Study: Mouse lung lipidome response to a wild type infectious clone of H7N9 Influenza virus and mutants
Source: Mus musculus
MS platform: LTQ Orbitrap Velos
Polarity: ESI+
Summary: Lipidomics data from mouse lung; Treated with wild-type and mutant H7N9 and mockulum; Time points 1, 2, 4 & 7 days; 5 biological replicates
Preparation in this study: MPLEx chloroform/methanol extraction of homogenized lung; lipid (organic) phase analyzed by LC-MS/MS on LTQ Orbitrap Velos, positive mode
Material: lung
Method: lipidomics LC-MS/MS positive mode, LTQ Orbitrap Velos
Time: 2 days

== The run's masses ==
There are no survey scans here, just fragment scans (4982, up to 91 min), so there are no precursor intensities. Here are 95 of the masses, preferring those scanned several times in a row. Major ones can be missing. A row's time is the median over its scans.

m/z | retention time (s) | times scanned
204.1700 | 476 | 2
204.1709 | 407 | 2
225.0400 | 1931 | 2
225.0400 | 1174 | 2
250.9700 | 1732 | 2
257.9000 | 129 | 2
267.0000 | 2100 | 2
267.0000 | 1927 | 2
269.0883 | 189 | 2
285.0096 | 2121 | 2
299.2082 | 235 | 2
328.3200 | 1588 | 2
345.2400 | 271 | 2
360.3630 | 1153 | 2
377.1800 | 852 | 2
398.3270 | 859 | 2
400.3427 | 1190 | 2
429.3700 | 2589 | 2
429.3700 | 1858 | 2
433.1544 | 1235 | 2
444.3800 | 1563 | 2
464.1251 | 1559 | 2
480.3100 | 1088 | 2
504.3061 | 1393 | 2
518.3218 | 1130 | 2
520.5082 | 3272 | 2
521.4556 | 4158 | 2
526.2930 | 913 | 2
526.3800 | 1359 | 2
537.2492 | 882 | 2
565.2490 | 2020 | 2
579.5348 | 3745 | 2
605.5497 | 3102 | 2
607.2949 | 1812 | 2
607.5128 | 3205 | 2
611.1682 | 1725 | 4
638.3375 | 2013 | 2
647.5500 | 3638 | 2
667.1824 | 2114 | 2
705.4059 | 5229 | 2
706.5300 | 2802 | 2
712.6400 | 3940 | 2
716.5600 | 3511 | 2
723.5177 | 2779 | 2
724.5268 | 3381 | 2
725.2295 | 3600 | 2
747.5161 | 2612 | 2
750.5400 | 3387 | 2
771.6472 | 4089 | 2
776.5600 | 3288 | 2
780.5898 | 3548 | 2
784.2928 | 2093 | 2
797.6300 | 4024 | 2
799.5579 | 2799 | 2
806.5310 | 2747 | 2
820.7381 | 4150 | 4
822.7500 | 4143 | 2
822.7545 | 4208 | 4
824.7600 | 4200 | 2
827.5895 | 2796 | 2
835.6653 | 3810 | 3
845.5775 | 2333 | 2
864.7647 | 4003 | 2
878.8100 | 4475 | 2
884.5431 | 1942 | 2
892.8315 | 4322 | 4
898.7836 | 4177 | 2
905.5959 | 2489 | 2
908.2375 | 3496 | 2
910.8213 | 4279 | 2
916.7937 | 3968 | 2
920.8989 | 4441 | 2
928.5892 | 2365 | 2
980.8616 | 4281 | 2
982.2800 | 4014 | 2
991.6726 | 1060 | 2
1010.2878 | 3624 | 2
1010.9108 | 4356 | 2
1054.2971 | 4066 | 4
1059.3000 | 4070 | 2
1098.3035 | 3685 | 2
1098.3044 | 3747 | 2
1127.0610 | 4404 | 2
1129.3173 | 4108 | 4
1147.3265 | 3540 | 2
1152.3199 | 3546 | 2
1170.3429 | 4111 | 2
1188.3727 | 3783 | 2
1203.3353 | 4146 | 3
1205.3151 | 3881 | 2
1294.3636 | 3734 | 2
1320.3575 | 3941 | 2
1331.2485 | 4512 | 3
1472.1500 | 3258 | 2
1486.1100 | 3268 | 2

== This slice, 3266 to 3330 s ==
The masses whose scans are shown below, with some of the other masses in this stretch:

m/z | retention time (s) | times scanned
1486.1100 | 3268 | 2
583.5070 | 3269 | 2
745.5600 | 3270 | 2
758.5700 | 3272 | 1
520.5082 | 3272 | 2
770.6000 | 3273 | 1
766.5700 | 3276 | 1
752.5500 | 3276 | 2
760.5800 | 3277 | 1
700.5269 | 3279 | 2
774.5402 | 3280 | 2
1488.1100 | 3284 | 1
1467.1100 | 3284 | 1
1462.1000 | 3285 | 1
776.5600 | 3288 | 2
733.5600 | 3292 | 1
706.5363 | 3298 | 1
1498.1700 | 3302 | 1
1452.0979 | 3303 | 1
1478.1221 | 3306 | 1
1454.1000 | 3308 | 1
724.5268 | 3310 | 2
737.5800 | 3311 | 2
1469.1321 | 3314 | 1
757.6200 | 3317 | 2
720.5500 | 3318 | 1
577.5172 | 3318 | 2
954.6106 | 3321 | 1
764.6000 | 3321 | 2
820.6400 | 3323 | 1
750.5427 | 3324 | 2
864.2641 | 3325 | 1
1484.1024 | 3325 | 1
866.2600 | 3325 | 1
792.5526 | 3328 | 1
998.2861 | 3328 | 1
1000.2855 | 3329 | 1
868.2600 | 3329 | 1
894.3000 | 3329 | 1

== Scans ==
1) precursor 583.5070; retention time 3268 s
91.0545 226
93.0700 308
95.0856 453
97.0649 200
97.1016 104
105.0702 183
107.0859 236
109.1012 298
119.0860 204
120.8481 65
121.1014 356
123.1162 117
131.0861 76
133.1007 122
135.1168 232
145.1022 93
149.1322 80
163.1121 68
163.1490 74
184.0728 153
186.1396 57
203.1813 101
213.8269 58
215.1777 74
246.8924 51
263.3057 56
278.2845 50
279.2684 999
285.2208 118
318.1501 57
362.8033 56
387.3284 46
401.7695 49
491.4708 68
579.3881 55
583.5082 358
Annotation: Best ion formula, uncertain: C39H67O3+. (p = 0.51).
Fragment ions:
583.5082 precursor
387.3284 C26H43O2+
285.2208 C20H29O+
279.2684 C19H35O+
163.1490 C12H19+
163.1121 C11H15O+
149.1322 C11H17+
145.1022 C11H13+
135.1168 C10H15+
133.1007 C10H13+
131.0861 C10H11+
123.1162 C9H15+
121.1014 C9H13+
119.0860 C9H11+
109.1012 C8H13+
107.0859 C8H11+
105.0702 C8H9+
97.1016 C7H13+
97.0649 C6H9O+
95.0856 C7H11+
93.0700 C7H9+
91.0545 C7H7+

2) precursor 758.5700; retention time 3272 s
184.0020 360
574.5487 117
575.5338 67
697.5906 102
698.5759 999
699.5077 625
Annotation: Best ion formula, uncertain: C42H81NO8P+. A better scan would help confirm this.

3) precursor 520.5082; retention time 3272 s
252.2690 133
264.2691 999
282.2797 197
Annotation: Cer 18:1;O2/16:0, C34H67NO3, [M+H-H2O]+; ceramide by its class-specific fragments. Double-bond positions are not determined.
Fragment ions:
282.2797 C18H36NO+
264.2691 C18H34N+
252.2690 C17H34N+

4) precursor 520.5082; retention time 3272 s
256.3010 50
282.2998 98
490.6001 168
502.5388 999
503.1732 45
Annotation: The ion is C34H66NO2+. A better scan would help confirm this. Much of the strong signal is not assigned to this ion.

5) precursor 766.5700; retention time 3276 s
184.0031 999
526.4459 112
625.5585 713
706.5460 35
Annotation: Best ion formula, uncertain: C44H81NO7P+. A better scan would help confirm this. (p = 0.73).
Fragment ions:
625.5585 C42H73O3+

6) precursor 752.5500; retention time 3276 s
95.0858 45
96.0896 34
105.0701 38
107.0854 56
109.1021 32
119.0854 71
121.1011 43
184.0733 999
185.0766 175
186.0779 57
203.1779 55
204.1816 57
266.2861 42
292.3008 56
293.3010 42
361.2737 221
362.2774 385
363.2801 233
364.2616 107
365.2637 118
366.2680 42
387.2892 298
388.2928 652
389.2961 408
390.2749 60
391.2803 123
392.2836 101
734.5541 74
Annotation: Fragments with one fitting formula: 119.0854 C9H11+, 107.0854 C8H11+.

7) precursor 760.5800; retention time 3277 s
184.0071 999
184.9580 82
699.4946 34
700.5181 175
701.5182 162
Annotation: Best ion formula, uncertain: C42H81NO8P+. What was isolated is the M+2 isotope of that ion. (p = 0.55)

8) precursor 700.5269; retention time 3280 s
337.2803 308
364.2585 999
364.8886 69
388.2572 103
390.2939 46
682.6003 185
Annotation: The ion is C39H75NO7P+.

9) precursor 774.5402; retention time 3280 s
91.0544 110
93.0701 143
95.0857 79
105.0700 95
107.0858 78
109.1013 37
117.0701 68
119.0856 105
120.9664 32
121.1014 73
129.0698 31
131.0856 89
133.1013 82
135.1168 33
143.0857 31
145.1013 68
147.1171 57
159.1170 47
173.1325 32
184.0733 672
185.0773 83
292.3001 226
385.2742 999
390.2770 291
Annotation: The ion is C45H77NO7P+. (p = 1.00). Class: Glycerophospholipids.
Fragment ions:
390.2770 C20H41NO4P+
385.2742 C25H37O3+
292.3001 C20H38N+
184.0733 C5H15NO4P+
159.1170 C12H15+
147.1171 C11H15+
145.1013 C11H13+
133.1013 C10H13+
131.0856 C10H11+
121.1014 C9H13+
119.0856 C9H11+
117.0701 C9H9+
107.0858 C8H11+
105.0700 C8H9+
95.0857 C7H11+
93.0701 C7H9+
91.0544 C7H7+

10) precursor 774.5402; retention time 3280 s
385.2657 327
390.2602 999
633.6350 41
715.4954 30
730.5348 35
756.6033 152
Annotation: The ion is C45H77NO7P+. A better scan would help confirm this.

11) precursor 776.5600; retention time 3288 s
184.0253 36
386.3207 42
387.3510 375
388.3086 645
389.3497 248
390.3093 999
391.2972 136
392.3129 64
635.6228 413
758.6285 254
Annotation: Best ion formula, uncertain: C45H79NO7P+.

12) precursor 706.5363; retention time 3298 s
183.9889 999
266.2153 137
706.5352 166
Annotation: Best ion formula, uncertain: C38H77NO8P+. A better scan would help confirm this.

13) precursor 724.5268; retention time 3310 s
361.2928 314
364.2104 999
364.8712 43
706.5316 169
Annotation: The ion is C41H75NO7P+. A better scan would help confirm this.

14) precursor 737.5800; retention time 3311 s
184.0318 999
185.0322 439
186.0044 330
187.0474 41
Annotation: Tentatively the lipid PE 34:0 (C39H78NO8P, [M+NH4]+). (p = 0.59).
Fragment ions:
187.0474 C3H12N2O5P+

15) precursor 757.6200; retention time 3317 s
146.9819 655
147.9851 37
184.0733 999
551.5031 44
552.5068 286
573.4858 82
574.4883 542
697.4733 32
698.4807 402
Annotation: Lipid SM 38:2;O2 (C43H85N2O6P, [M+H]+); chains and positions are not fixed.

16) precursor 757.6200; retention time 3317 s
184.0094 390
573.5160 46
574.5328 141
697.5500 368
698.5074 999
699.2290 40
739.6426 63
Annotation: The ion is C43H86N2O6P+. A better scan would help confirm this. Much of the strong signal is not assigned to this ion.

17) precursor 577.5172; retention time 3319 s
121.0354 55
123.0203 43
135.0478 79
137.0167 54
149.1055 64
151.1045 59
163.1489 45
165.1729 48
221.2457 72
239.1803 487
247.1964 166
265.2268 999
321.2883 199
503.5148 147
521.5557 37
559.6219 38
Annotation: The ion is C37H69O4+. A better scan would help confirm this.

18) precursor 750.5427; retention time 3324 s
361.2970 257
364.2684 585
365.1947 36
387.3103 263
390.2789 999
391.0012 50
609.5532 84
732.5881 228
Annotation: The ion is C43H77NO7P+. A better scan would help confirm this.

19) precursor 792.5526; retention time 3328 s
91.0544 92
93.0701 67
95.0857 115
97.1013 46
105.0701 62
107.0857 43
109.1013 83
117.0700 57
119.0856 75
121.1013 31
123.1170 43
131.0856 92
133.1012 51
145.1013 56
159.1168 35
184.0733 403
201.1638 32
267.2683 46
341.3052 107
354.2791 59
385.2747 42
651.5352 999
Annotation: The ion is C45H79NO8P+. (p = 1.00). Class: Glycerophospholipids.
Fragment ions:
651.5352 C43H71O4+
385.2747 C25H37O3+
341.3052 C21H41O3+
267.2683 C18H35O+
184.0733 C5H15NO4P+
145.1013 C11H13+
133.1012 C10H13+
131.0856 C10H11+
123.1170 C9H15+
119.0856 C9H11+
117.0700 C9H9+
109.1013 C8H13+
107.0857 C8H11+
105.0701 C8H9+
97.1013 C7H13+
95.0857 C7H11+
93.0701 C7H9+
91.0544 C7H7+

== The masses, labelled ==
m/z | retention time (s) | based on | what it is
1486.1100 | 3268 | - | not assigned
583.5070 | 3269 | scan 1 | tentatively C39H67O3+
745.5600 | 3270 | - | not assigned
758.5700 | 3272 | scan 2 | tentatively C42H81NO8P+
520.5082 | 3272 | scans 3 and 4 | Cer 18:1;O2/16:0, C34H67NO3 [M+H-H2O]+
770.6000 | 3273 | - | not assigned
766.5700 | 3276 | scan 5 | tentatively C44H81NO7P+
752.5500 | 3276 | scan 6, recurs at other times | not assigned (perhaps background, or a peak's tail)
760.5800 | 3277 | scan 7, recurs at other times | perhaps an isotope peak of C42H81NO8P+ (perhaps background, or a peak's tail)
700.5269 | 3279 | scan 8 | probably C39H75NO7P+
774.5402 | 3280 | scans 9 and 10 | C45H77NO7P+
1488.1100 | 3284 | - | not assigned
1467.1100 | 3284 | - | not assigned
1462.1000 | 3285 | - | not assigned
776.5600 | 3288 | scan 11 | tentatively C45H79NO7P+
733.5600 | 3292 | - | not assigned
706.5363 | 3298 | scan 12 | tentatively C38H77NO8P+
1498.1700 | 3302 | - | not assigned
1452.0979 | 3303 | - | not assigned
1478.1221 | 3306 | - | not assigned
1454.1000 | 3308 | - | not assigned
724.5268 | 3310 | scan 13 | probably C41H75NO7P+
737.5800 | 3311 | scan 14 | tentatively PE 34:0, C39H78NO8P [M+NH4]+
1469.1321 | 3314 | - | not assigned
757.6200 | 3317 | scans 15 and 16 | likely SM 38:2;O2, C43H85N2O6P [M+H]+
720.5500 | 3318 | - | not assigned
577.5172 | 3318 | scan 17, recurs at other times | probably C37H69O4+ (perhaps background, or a peak's tail)
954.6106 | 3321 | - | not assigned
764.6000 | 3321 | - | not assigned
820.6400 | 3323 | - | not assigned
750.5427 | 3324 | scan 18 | probably C43H77NO7P+
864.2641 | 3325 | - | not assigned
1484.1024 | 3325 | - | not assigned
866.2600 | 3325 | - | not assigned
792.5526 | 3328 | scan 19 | C45H79NO8P+
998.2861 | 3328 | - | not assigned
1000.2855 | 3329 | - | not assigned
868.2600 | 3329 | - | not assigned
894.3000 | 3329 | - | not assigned